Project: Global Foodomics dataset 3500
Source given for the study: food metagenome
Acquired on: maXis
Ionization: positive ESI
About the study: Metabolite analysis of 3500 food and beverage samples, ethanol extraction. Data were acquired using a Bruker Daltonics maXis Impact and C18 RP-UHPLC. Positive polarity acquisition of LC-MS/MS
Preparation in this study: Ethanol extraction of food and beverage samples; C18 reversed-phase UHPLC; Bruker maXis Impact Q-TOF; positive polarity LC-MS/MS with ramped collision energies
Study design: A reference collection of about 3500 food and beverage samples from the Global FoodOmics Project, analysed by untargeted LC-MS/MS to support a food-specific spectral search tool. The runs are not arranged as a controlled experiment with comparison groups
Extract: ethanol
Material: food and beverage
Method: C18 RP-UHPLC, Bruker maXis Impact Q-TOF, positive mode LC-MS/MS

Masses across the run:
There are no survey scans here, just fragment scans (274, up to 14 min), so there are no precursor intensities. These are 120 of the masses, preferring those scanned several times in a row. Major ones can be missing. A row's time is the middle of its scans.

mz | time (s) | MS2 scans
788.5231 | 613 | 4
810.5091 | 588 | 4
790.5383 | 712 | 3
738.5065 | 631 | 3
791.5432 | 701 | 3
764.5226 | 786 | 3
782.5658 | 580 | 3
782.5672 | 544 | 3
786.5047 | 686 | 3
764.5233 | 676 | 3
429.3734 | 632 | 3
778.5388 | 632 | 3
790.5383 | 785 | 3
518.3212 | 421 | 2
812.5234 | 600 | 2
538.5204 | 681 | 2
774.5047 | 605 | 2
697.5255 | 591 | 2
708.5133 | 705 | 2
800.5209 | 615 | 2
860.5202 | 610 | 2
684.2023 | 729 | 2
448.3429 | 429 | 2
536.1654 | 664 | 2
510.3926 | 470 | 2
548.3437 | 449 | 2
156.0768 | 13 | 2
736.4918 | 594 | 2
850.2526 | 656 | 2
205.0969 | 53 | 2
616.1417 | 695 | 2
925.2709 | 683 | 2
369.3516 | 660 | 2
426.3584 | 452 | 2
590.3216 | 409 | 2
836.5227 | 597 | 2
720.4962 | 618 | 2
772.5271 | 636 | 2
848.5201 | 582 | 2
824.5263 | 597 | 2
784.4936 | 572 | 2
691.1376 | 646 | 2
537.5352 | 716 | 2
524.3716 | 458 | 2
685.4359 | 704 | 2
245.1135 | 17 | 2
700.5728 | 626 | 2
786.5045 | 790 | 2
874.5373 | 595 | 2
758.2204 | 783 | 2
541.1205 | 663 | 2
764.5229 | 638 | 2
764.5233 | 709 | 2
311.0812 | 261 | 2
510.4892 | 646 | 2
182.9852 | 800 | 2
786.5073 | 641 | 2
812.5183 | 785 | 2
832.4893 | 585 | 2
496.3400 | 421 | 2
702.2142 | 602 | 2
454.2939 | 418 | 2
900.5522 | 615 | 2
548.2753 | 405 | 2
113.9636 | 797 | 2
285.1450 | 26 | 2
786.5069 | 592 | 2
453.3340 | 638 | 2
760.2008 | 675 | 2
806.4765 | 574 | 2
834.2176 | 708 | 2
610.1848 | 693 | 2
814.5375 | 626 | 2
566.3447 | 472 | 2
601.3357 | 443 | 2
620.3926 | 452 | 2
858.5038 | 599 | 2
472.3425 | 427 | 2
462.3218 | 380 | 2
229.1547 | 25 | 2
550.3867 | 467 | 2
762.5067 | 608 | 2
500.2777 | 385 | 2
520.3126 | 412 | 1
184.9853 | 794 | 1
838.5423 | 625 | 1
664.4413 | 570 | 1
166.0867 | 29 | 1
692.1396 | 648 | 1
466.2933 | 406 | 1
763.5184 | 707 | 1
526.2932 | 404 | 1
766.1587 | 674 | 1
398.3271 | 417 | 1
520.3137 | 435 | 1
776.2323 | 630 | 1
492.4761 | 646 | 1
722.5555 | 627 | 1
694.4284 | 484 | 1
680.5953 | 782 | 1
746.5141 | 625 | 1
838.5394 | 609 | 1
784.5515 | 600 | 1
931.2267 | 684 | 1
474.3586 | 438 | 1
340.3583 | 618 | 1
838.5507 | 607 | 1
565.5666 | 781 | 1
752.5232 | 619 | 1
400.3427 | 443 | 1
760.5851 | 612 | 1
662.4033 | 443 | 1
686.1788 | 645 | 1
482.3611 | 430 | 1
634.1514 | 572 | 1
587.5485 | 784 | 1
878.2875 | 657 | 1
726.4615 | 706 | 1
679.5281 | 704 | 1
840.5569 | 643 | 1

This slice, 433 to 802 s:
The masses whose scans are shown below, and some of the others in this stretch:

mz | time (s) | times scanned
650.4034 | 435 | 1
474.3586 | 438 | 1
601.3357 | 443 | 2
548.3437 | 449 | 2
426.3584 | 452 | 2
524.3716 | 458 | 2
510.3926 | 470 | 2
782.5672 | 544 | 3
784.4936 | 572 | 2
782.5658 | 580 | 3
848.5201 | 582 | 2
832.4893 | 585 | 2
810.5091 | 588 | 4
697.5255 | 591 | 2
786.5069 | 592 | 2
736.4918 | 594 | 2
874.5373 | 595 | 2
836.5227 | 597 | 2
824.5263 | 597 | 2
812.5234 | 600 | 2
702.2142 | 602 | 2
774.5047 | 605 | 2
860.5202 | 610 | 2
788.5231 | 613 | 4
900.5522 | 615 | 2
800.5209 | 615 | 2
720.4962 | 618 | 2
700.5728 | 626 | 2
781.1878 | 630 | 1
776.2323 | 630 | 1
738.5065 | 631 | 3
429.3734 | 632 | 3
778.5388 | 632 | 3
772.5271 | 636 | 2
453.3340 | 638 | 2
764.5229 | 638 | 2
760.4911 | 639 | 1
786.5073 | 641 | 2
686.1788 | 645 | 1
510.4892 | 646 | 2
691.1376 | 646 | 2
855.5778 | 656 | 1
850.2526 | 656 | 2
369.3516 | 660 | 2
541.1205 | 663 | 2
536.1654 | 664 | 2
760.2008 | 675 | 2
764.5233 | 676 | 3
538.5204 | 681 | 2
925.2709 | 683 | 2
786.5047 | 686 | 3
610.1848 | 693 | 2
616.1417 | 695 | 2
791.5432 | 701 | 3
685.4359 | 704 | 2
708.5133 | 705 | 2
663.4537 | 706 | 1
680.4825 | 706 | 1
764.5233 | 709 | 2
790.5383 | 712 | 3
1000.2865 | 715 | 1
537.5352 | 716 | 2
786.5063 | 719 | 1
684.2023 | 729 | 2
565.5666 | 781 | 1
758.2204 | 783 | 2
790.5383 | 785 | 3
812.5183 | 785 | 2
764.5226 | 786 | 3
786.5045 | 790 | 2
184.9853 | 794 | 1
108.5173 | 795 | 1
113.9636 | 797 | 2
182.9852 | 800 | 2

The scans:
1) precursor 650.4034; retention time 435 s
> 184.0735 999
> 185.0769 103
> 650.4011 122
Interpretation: Tentative composition C32H61NO10P+.

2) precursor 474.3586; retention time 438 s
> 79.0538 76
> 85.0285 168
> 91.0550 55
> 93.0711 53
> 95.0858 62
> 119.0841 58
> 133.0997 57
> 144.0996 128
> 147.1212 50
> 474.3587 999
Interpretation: The ion is C29H48NO4+. This scan alone may not settle the call.

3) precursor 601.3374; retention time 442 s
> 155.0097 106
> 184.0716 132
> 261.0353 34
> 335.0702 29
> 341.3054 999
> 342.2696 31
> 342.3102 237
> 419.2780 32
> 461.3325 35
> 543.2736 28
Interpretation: Probably LPI 18:0, C27H53O12P, as [M+H]+.
Fragment ions:
m/z 341.3054 C21H41O3+
m/z 155.0097 C3H8O5P+

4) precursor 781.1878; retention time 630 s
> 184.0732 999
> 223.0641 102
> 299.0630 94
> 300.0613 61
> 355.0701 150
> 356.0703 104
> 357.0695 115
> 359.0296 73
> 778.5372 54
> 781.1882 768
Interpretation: Likely siloxane background ion. This scan alone may not settle the call.

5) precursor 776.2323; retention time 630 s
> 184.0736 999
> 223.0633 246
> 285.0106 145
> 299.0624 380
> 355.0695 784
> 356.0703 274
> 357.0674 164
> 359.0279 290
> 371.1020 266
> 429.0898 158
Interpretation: Likely siloxane background ion.

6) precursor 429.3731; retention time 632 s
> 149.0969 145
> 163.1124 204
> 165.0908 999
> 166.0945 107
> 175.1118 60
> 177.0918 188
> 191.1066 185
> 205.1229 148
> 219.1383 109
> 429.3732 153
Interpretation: Ion C29H49O2+, likely [M+H]+ of C29H48O2; structure open.
Fragment ions:
m/z 429.3732 C29H49O2+ (precursor)
m/z 219.1383 C14H19O2+
m/z 205.1229 C13H17O2+
m/z 191.1066 C12H15O2+
m/z 177.0918 C11H13O2+
m/z 175.1118 C12H15O+
m/z 165.0908 C10H13O2+
m/z 163.1124 C11H15O+
m/z 149.0969 C10H13O+

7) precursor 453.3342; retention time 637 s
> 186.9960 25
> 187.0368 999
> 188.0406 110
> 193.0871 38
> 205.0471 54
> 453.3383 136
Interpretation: Tentative composition C28H46NaO3+.
Possible structures for C28H46O3 [M+Na]+ (probability):
Cc1c(O)cc2c(c1C=O)OC(C)(CCCC(C)CCCC(C)CCCC(C)C)CC2 0.11
Cc1cc(O)c(C=O)c2c1OC(C)(CCCC(C)CCCC(C)CCCC(C)C)CC2 0.10
CC(=O)c1c(O)ccc2c1OC(C)(CCCC(C)CCCC(C)CCCC(C)C)CC2 0.06
CC(=O)c1cc2c(cc1O)OC(C)(CCCC(C)CCCC(C)CCCC(C)C)CC2 0.04
not listed 0.69
Fragment ions:
m/z 453.3383 C28H46NaO3+ (precursor)
m/z 187.0368 C9H8NaO3+

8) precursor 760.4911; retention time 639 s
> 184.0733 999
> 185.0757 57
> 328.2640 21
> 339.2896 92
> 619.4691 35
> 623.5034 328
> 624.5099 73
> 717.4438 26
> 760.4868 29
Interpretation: Tentative composition C43H71NO8P+.
Fragment ions:
m/z 760.4868 C43H71NO8P+ (precursor)
m/z 623.5034 C41H67O4+ (C2H4NO4P lost)
m/z 339.2896 C21H39O3+

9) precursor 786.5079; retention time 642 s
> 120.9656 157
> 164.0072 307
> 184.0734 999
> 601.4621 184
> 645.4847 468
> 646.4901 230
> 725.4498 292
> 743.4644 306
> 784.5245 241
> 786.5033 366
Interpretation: Tentative composition C43H74NNaO8P+.
Fragment ions:
m/z 786.5033 C43H74NNaO8P+ (precursor)
m/z 743.4644 C41H69NaO8P+ (C2H5N lost)
m/z 725.4498 C41H67NaO7P+ (C2H7NO lost)
m/z 645.4847 C41H66NaO4+ (C2H8NO4P lost)
m/z 164.0072 C6H5NaO4+•

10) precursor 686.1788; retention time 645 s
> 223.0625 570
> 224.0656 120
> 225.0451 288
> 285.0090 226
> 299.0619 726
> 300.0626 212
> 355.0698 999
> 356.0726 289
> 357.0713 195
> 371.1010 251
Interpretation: Likely siloxane background ion.

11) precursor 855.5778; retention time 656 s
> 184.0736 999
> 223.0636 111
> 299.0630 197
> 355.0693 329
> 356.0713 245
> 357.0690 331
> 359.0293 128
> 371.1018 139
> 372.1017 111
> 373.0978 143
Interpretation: Probably PC 42:10, C50H80NO8P, as [M+H]+. The selected precursor is its M+1 isotope peak.

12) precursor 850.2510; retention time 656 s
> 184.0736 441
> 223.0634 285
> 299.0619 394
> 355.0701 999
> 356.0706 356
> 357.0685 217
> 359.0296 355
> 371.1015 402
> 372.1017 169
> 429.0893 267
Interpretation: Likely siloxane background ion.

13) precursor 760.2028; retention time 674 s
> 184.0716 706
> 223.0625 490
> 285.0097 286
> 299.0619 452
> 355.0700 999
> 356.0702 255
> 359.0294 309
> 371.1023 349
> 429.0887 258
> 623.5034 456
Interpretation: Likely siloxane background ion.

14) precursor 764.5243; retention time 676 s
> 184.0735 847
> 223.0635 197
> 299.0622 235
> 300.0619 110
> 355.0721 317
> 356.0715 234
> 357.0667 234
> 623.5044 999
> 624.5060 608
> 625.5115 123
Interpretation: The ion is C43H75NO8P+. This scan alone may not settle the call.
Fragment ions:
m/z 623.5044 C41H67O4+ (C2H8NO4P lost)
m/z 355.0721 C19H16O5P+
m/z 300.0619 C12H15NO6P+
m/z 223.0635 C14H9NO2+•

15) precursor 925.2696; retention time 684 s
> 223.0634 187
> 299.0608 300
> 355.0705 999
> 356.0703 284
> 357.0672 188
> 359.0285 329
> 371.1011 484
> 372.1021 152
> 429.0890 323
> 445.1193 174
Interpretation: Likely siloxane background ion.

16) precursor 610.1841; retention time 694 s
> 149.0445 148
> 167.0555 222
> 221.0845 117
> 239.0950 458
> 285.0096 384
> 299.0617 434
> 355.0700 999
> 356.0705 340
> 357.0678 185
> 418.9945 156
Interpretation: Likely siloxane background ion.

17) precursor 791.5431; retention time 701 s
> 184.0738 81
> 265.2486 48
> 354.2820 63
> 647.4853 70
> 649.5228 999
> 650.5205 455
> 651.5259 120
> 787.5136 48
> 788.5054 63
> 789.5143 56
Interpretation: Tentative composition C45H77NO8P+. The selected precursor is its M+1 isotope peak.

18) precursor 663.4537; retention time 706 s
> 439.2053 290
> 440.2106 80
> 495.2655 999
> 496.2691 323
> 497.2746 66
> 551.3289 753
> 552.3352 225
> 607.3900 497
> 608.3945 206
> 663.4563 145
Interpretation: [M+H]+ of Tris(2,4-di-tert-butylphenyl)phosphate (C42H63O4P); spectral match. CC(C)(C)c1ccc(OP(=O)(Oc2ccc(C(C)(C)C)cc2C(C)(C)C)Oc2ccc(C(C)(C)C)cc2C(C)(C)C)c(C(C)(C)C)c1.
Fragment ions:
m/z 663.4563 C42H64O4P+ (precursor)
m/z 607.3900 C38H56O4P+ (C4H8 lost)
m/z 551.3289 C34H48O4P+ (C8H16 lost)
m/z 495.2655 C30H40O4P+ (C12H24 lost)
m/z 439.2053 C26H32O4P+

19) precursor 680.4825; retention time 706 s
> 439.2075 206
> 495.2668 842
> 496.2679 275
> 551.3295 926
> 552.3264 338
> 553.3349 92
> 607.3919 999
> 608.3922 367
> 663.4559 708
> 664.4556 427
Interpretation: Comes out with scan 18, and the two masses fit one molecule, C42H63O4P, as [M+H]+ there and [M+NH4]+ here. That would make the ion C42H67NO4P+.
Fragment ions:
m/z 663.4559 C42H64O4P+ (NH3 lost)
m/z 607.3919 C38H56O4P+ (C4H11N lost)
m/z 552.3264 C33H47NO4P+ (C9H20 lost)
m/z 551.3295 C34H48O4P+ (C8H19N lost)
m/z 495.2668 C30H40O4P+ (C12H27N lost)

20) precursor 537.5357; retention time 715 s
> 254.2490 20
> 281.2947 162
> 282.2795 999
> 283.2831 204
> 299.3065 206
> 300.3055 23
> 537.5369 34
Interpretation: Tentatively N-[2-(hexadecanoylamino)ethyl]hexadecanamide, CCCCCCCCCCCCCCCC(=O)NCCNC(=O)CCCCCCCCCCCCCCC or a related isomer (C34H68N2O2, [M+H]+).
Fragment ions:
m/z 537.5369 C34H69N2O2+ (precursor)
m/z 299.3065 C18H39N2O+
m/z 282.2795 C18H36NO+
m/z 281.2947 C18H37N2+

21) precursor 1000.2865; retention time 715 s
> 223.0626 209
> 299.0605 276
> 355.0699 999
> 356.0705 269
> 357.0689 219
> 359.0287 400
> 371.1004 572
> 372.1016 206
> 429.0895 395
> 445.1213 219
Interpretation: Likely siloxane background ion.

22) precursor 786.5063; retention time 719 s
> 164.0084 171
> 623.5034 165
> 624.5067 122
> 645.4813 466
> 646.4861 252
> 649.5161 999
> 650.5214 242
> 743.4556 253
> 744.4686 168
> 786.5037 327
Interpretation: Tentative composition C43H74NNaO8P+.
Fragment ions:
m/z 786.5037 C43H74NNaO8P+ (precursor)
m/z 744.4686 C41H70NaO8P+•
m/z 649.5161 C41H70NaO4+ (C2H4NO4P lost)
m/z 164.0084 C2H8NNaO4P+

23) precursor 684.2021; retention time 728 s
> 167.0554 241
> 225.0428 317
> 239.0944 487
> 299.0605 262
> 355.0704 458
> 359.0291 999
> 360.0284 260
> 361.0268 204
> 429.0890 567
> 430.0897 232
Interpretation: Likely siloxane background ion.

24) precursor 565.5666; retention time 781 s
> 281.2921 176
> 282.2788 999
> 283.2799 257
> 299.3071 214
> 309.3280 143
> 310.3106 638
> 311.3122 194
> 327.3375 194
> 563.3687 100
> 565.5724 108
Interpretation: Tentatively N-[2-(hexadecanoylamino)ethyl]octadecanamide, CCCCCCCCCCCCCCCCCC(=O)NCCNC(=O)CCCCCCCCCCCCCCC or a related isomer (C36H72N2O2, [M+H]+). Class: Fatty Acyls.
Fragment ions:
m/z 565.5724 C36H73N2O2+ (precursor)
m/z 327.3375 C20H43N2O+
m/z 310.3106 C20H40NO+
m/z 299.3071 C18H39N2O+
m/z 282.2788 C18H36NO+

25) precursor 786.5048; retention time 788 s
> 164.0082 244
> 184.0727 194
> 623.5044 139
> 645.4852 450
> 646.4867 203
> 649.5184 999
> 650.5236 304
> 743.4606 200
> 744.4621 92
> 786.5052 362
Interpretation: Tentative composition C43H74NNaO8P+. Class: Glycerophospholipids.
Fragment ions:
m/z 786.5052 C43H74NNaO8P+ (precursor)
m/z 743.4606 C41H69NaO8P+ (C2H5N lost)
m/z 649.5184 C41H70NaO4+ (C2H4NO4P lost)
m/z 645.4852 C41H66NaO4+ (C2H8NO4P lost)
m/z 623.5044 C41H67O4+ (C2H7NNaO4P lost)
m/z 164.0082 C2H8NNaO4P+

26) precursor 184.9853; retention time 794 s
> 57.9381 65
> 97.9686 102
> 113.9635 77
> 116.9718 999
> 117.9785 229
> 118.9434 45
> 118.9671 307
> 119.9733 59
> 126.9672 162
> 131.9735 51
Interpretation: Likely inorganic or metal-containing ion.

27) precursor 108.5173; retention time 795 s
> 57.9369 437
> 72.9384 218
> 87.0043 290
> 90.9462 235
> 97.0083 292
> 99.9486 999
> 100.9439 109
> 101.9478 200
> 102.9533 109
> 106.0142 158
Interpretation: Likely inorganic or metal-containing ion. This scan alone may not settle the call.

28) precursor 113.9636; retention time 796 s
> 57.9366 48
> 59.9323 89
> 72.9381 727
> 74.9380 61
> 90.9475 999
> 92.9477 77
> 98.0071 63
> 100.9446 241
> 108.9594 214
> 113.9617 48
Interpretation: Likely inorganic or metal-containing ion.

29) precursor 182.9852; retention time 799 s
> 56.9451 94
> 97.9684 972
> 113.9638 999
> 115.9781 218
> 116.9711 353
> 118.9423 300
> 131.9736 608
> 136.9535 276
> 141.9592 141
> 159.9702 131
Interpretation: Likely inorganic or metal-containing ion.

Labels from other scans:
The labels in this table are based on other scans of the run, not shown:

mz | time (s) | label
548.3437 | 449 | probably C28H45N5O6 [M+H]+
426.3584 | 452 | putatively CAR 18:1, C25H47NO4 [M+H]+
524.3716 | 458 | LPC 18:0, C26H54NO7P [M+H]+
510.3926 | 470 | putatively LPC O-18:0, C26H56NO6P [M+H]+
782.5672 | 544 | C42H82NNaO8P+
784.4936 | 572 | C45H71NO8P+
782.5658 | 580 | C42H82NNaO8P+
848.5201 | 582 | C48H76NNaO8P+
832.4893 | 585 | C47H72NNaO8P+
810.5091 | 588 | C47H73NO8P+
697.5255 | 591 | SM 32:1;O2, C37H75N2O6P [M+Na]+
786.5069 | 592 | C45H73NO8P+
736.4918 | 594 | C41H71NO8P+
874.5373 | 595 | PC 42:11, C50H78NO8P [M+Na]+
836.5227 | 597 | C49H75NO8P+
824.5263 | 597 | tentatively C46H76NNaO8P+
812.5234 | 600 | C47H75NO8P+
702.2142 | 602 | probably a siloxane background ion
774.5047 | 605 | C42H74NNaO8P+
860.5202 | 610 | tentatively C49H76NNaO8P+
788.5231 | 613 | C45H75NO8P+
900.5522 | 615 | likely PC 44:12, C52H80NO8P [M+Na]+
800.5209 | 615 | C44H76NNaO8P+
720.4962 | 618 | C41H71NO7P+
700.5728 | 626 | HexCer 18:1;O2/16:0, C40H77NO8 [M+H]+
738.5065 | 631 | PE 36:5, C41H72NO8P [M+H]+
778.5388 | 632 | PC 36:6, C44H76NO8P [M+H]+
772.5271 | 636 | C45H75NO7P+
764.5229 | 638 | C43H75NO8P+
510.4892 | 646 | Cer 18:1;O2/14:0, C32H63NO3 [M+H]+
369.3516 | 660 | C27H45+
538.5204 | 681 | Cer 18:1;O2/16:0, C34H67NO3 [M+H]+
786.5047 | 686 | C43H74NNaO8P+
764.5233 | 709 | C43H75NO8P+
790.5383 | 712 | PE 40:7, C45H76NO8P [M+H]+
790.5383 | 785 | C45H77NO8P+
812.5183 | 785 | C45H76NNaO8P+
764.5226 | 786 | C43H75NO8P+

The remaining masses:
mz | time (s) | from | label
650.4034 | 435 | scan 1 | tentatively C32H61NO10P+
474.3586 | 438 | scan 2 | probably C29H48NO4+
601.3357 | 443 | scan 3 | likely LPI 18:0, C27H53O12P [M+H]+
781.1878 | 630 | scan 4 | probably a siloxane background ion
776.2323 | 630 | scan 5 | probably a siloxane background ion
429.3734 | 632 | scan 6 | probably C29H48O2 [M+H]+
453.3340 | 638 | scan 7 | tentatively C28H46NaO3+
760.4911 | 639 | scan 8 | tentatively C43H71NO8P+
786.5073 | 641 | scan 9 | tentatively C43H74NNaO8P+
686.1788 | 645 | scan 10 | probably a siloxane background ion
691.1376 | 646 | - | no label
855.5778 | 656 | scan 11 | perhaps an isotope peak of C50H81NO8P+
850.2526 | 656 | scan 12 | probably a siloxane background ion
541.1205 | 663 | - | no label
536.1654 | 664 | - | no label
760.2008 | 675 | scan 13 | probably a siloxane background ion
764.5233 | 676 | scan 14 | probably C43H75NO8P+
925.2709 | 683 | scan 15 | probably a siloxane background ion
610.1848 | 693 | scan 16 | probably a siloxane background ion
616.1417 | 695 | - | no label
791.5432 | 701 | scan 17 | perhaps an isotope peak of C45H77NO8P+
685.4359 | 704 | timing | probably [M+Na]+ of the molecule that gives 663.4537 (putatively Tris(2,4-di-tert-butylphenyl)phosphate), usually a lab contaminant
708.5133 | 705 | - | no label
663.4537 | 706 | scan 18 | putatively Tris(2,4-di-tert-butylphenyl)phosphate, C42H63O4P [M+H]+, usually a lab contaminant
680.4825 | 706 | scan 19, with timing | probably [M+NH4]+ of the molecule that gives 663.4537 (putatively Tris(2,4-di-tert-butylphenyl)phosphate), usually a lab contaminant
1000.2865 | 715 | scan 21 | probably a siloxane background ion
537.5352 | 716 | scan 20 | tentatively N-[2-(hexadecanoylamino)ethyl]hexadecanamide or an isomer, C34H68N2O2 [M+H]+, usually a lab contaminant
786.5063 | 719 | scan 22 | tentatively C43H74NNaO8P+
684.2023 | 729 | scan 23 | probably a siloxane background ion
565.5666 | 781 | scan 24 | tentatively N-[2-(hexadecanoylamino)ethyl]octadecanamide or an isomer, C36H72N2O2 [M+H]+, usually a lab contaminant
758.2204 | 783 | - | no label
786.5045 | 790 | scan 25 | tentatively C43H74NNaO8P+
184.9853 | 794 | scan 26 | probably an inorganic or metal-containing ion
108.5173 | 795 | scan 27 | probably an inorganic or metal-containing ion
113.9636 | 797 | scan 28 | probably an inorganic or metal-containing ion
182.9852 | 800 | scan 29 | probably an inorganic or metal-containing ion

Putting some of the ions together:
- At 706 s, 3 masses probably come from one molecule, putatively Tris(2,4-di-tert-butylphenyl)phosphate (C42H63O4P), usually a lab contaminant: 663.4537 [M+H]+, 685.4359 [M+Na]+ and 680.4825 [M+NH4]+.